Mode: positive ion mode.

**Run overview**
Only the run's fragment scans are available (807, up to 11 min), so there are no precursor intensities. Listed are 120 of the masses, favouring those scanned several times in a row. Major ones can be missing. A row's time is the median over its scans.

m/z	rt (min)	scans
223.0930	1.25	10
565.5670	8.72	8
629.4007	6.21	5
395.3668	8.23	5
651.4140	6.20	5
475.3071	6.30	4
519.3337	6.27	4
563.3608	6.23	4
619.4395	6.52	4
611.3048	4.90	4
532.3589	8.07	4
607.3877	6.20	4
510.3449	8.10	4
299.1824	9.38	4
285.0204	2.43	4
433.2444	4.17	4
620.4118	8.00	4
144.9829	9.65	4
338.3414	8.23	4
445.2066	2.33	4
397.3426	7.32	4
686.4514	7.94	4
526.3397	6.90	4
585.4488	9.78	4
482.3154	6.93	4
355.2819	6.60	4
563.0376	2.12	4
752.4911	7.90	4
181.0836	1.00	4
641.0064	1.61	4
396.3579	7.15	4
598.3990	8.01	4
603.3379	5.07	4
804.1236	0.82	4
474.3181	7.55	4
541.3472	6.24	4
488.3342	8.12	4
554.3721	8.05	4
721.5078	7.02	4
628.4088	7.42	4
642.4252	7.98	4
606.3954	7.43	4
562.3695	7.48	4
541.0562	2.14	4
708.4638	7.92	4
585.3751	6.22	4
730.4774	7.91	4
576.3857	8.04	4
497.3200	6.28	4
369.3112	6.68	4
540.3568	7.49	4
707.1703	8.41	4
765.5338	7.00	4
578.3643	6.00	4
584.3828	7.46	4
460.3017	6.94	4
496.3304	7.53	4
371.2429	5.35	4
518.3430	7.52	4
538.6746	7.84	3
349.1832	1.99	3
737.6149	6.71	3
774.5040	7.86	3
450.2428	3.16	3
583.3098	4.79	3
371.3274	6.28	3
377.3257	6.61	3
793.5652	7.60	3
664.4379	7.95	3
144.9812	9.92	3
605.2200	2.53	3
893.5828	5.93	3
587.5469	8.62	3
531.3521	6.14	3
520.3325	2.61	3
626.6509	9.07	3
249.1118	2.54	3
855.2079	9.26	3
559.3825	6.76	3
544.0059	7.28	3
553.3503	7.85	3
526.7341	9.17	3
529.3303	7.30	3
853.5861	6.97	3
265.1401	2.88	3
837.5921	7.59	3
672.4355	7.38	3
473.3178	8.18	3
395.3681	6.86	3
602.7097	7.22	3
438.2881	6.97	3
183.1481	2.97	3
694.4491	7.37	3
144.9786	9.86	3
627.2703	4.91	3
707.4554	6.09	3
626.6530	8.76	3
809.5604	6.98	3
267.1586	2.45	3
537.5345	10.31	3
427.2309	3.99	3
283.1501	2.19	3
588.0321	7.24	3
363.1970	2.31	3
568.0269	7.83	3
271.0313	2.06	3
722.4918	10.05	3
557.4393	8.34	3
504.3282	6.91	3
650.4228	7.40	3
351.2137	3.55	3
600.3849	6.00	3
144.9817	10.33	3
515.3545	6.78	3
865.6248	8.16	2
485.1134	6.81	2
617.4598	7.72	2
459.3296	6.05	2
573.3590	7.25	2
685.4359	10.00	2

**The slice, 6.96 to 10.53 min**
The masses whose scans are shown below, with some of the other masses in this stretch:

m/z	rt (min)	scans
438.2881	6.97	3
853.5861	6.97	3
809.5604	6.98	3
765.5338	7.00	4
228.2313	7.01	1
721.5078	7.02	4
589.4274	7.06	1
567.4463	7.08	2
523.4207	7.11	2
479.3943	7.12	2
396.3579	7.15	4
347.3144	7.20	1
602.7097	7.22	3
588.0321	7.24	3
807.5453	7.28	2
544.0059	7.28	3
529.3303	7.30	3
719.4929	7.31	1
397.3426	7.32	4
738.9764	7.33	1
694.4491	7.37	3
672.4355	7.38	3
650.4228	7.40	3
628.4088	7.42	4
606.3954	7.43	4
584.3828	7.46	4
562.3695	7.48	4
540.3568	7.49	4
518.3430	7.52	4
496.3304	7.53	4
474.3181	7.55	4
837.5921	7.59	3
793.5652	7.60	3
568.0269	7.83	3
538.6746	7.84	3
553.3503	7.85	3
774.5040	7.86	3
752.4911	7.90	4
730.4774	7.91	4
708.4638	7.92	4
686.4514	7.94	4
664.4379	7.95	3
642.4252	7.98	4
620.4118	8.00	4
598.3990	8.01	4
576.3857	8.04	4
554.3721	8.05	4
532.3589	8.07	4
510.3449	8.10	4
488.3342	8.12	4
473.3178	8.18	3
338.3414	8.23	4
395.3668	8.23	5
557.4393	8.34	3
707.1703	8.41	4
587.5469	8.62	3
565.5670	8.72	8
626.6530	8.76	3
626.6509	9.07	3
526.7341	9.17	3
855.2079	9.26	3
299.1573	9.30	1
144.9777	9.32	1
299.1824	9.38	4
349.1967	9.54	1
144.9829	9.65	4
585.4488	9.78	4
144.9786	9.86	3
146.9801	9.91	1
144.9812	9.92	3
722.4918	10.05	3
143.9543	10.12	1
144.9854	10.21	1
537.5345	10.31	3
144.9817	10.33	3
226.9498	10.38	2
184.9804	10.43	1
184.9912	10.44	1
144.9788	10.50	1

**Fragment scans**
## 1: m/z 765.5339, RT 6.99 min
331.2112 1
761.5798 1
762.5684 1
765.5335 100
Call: Tentative composition C38H78NaO13+. Another ion of the same compound would help confirm this.

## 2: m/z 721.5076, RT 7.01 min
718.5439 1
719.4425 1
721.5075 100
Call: Tentative composition C36H74NaO12+. Another ion of the same compound would help confirm this.

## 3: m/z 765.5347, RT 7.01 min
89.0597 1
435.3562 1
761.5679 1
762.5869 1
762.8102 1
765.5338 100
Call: Tentative composition C38H78NaO13+. Another ion of the same compound would help confirm this.

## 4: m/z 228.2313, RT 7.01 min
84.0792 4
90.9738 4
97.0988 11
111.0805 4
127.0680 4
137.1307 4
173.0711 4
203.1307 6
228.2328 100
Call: Tentative composition C14H30NO+. A better scan would help confirm this.

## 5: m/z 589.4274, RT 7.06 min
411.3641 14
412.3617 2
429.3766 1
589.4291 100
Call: Tentative composition C30H62NaO9+. Another ion of the same compound would help confirm this.

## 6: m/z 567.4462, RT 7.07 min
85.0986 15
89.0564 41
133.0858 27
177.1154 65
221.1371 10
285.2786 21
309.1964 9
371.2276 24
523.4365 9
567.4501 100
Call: By mass alone: 133.0858 C6H13O3+.

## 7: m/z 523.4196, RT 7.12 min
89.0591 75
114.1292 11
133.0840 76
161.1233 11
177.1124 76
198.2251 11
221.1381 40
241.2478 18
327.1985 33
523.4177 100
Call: C28H59O8+; most likely C28H58O8 as [M+H]+. No structure assigned.

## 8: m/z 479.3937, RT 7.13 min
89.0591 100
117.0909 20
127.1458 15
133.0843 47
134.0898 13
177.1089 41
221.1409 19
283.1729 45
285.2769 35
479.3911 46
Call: C26H55O7+; most likely C26H54O7 as [M+H]+. No structure assigned.

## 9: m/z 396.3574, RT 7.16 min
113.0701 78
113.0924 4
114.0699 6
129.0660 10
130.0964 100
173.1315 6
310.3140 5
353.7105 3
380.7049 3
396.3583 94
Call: Tentative composition C23H46N3O2+. A better scan would help confirm this. Confidence 0.79.
Peaks:
- 113.0701 = C5H9N2O+
- 129.0660 = C5H9N2O2+
- 130.0964 = C5H12N3O+
- 173.1315 = C13H17+
- 396.3583 = C23H46N3O2+ precursor

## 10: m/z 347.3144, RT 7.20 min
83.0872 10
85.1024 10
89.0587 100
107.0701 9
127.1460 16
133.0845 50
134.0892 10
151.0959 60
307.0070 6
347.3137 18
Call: C20H43O4+; most likely C20H42O4 as [M+H]+. No structure assigned. A better scan would help confirm this. Confidence 0.78.
Peaks:
- 107.0701 = C4H11O3+
- 151.0959 = C6H15O4+
- 347.3137 = C20H43O4+ precursor
Chance of each structure for C20H42O4 [M+H]+:
- 2-[2-(2-tetradecoxyethoxy)ethoxy]ethanol, CCCCCCCCCCCCCCOCCOCCOCCO 0.35
- 1-[2-[2-(2-hexoxyethoxy)ethoxy]ethoxy]octane, CCCCCCCCOCCOCCOCCOCCCCCC 0.03
- something else 0.62

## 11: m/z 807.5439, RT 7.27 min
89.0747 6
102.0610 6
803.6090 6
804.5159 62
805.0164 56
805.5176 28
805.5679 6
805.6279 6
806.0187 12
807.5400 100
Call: Tentative composition C40H80NaO14+. Another ion of the same compound would help confirm this.

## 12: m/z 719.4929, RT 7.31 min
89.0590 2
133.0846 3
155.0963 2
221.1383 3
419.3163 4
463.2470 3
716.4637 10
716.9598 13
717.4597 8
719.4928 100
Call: Tentative composition C36H72NaO12+. A better scan would help confirm this.

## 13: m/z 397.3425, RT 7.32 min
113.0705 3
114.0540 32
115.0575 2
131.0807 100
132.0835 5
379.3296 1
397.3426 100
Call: C23H45N2O3+; most likely C23H44N2O3 as [M+H]+. No structure assigned. Confidence 0.79.
Peaks:
- 114.0540 = C5H8NO2+
- 131.0807 = C5H11N2O2+
- 397.3426 = C23H45N2O3+ precursor
Chance of each structure for C23H44N2O3 [M+H]+:
- CCCCCCCCCCCCCCCCCC(=O)NCCN1CCOC1=O (in silico) 0.16
- something else 0.84

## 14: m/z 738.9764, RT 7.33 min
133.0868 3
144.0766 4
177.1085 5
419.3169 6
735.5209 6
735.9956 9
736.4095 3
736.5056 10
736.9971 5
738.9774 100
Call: By mass alone: 144.0766 C5H10N3O2+.

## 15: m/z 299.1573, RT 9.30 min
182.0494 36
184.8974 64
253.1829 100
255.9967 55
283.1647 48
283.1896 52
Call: Tentative composition C18H23N2S+.

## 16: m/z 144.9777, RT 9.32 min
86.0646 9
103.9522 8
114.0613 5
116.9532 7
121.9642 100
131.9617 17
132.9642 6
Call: Likely inorganic or metal-containing ion. Confidence 0.80.

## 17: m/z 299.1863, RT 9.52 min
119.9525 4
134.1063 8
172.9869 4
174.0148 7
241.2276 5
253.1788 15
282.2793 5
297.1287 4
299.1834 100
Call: Tentative composition C16H27O5+. A better scan would help confirm this.

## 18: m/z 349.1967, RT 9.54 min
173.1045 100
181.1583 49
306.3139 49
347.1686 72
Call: Tentative composition C18H30NaO5+. A better scan would help confirm this.

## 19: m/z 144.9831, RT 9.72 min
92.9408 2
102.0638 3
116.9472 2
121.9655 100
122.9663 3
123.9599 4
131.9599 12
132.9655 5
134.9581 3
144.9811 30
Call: Likely inorganic or metal-containing ion. Confidence 0.80.

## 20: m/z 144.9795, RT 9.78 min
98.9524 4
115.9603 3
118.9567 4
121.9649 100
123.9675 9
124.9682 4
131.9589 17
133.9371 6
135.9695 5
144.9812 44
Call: Likely inorganic or metal-containing ion. Confidence 0.80.

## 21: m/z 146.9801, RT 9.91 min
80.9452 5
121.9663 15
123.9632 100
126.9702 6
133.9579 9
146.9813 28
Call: Likely inorganic or metal-containing ion. Confidence 0.65.

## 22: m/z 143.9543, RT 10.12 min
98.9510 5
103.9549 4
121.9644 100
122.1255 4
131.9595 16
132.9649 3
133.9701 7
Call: Likely inorganic or metal-containing ion. Confidence 0.80.

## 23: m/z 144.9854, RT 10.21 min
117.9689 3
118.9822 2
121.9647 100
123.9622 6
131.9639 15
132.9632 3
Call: Tentative composition C5H2N2NaS+. Much of the strong signal is not assigned to this ion.

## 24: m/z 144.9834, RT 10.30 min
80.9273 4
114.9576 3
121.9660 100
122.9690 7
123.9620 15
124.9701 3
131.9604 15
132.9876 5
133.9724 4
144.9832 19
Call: Likely inorganic or metal-containing ion. Confidence 0.80.

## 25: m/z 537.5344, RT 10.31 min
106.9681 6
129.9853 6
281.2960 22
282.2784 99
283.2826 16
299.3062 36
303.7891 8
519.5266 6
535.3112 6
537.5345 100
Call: C34H69N2O2+; most likely C34H68N2O2 as [M+H]+. No structure assigned. Confidence 0.82.
Peaks:
- 282.2784 = C18H36NO+
- 299.3062 = C18H39N2O+
- 537.5345 = C34H69N2O2+ precursor
Chance of each structure for C34H68N2O2 [M+H]+:
- N-[2-(hexadecanoylamino)ethyl]hexadecanamide, CCCCCCCCCCCCCCCC(=O)NCCNC(=O)CCCCCCCCCCCCCCC 0.37
- 2-hexyl-N-[2-(2-hexyldecanoylamino)ethyl]decanamide, CCCCCCCCC(CCCCCC)C(=O)NCCNC(=O)C(CCCCCC)CCCCCCCC 0.07
- something else 0.56

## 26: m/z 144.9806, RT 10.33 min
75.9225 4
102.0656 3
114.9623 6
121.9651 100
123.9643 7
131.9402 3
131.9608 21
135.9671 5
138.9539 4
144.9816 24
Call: Likely inorganic or metal-containing ion. Confidence 0.80.

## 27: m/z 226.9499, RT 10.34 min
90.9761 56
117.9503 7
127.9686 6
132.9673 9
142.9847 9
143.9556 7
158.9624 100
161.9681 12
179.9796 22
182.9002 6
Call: Likely salt cluster ion. Confidence 0.80.

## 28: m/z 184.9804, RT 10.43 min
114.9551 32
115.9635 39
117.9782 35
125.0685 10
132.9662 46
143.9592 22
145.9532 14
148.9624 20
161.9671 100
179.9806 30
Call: Likely inorganic or metal-containing ion. Confidence 0.80.

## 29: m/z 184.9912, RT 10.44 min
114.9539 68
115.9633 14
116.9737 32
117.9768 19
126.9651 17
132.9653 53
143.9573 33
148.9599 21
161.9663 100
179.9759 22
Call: Likely inorganic or metal-containing ion. Confidence 0.80.

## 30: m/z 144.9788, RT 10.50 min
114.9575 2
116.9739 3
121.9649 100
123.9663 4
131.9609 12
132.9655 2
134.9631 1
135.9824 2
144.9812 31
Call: Likely inorganic or metal-containing ion. Confidence 0.80.

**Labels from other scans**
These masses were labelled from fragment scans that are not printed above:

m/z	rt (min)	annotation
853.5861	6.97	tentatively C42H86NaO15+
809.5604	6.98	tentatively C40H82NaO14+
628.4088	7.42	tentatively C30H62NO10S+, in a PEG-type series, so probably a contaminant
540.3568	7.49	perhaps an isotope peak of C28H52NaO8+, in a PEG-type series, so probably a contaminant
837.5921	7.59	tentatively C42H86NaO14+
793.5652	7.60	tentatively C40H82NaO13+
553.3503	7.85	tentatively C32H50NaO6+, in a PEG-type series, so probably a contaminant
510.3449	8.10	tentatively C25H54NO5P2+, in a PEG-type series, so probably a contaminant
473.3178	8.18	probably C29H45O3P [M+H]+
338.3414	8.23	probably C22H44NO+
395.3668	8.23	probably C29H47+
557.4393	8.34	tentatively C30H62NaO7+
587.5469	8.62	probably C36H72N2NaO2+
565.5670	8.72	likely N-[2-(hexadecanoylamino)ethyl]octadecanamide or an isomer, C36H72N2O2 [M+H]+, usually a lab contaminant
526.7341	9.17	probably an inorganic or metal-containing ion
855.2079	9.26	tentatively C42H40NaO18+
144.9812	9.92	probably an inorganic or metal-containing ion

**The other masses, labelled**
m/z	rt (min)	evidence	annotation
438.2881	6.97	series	likely a PEG-type polymer or detergent, in a series 44.026 Da apart in neutral mass
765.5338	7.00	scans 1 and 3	tentatively C38H78NaO13+
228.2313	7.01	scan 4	tentatively C14H30NO+
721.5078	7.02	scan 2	tentatively C36H74NaO12+
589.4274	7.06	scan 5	tentatively C30H62NaO9+
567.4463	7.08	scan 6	unknown
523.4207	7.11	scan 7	probably C28H58O8 [M+H]+
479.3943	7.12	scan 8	probably C26H54O7 [M+H]+
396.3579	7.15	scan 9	tentatively C23H46N3O2+
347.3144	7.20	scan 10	probably C20H42O4 [M+H]+
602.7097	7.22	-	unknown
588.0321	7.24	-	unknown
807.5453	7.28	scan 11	tentatively C40H80NaO14+
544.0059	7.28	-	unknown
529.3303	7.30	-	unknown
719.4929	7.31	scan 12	tentatively C36H72NaO12+
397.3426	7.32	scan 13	probably C23H44N2O3 [M+H]+
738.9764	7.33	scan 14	unknown
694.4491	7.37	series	likely a PEG-type polymer or detergent, in a series 44.026 Da apart in neutral mass
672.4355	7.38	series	likely a PEG-type polymer or detergent, in a series 44.026 Da apart in neutral mass
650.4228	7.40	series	likely a PEG-type polymer or detergent, in a series 44.026 Da apart in neutral mass
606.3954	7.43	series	likely a PEG-type polymer or detergent, in a series 44.026 Da apart in neutral mass
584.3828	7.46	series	likely a PEG-type polymer or detergent, in a series 44.026 Da apart in neutral mass
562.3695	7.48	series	likely a PEG-type polymer or detergent, in a series 44.026 Da apart in neutral mass
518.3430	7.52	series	likely a PEG-type polymer or detergent, in a series 44.026 Da apart in neutral mass
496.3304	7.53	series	likely a PEG-type polymer or detergent, in a series 44.026 Da apart in neutral mass
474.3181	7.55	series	likely a PEG-type polymer or detergent, in a series 44.026 Da apart in neutral mass
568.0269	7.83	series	likely a PEG-type polymer or detergent, in a series 44.026 Da apart in neutral mass
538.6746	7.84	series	likely a PEG-type polymer or detergent, in a series 44.026 Da apart in neutral mass
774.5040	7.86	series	likely a PEG-type polymer or detergent, in a series 44.026 Da apart in neutral mass
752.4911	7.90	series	likely a PEG-type polymer or detergent, in a series 44.026 Da apart in neutral mass
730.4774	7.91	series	likely a PEG-type polymer or detergent, in a series 44.026 Da apart in neutral mass
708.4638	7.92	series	likely a PEG-type polymer or detergent, in a series 44.026 Da apart in neutral mass
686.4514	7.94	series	likely a PEG-type polymer or detergent, in a series 44.026 Da apart in neutral mass
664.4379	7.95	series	likely a PEG-type polymer or detergent, in a series 44.026 Da apart in neutral mass
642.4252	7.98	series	likely a PEG-type polymer or detergent, in a series 44.026 Da apart in neutral mass
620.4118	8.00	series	likely a PEG-type polymer or detergent, in a series 44.026 Da apart in neutral mass
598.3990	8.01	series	likely a PEG-type polymer or detergent, in a series 44.026 Da apart in neutral mass
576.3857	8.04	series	likely a PEG-type polymer or detergent, in a series 44.026 Da apart in neutral mass
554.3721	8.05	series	likely a PEG-type polymer or detergent, in a series 44.026 Da apart in neutral mass
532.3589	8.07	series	likely a PEG-type polymer or detergent, in a series 44.026 Da apart in neutral mass
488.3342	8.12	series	likely a PEG-type polymer or detergent, in a series 44.026 Da apart in neutral mass
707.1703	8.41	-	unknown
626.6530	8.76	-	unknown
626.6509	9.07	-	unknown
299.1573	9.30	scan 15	tentatively C18H23N2S+
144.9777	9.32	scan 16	probably an inorganic or metal-containing ion
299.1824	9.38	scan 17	tentatively C16H27O5+
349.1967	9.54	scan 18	tentatively C18H30NaO5+
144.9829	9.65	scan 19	probably an inorganic or metal-containing ion
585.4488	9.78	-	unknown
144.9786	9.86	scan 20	probably an inorganic or metal-containing ion
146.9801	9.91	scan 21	probably an inorganic or metal-containing ion
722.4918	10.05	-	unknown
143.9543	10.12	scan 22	probably an inorganic or metal-containing ion
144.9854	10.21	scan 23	tentatively C5H2N2NaS+ (the spectrum may be mixed)
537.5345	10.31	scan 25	probably C34H68N2O2 [M+H]+
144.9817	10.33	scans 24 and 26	probably an inorganic or metal-containing ion
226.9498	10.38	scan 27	probably a salt cluster ion
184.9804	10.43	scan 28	probably an inorganic or metal-containing ion
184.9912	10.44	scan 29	probably an inorganic or metal-containing ion
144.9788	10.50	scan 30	probably an inorganic or metal-containing ion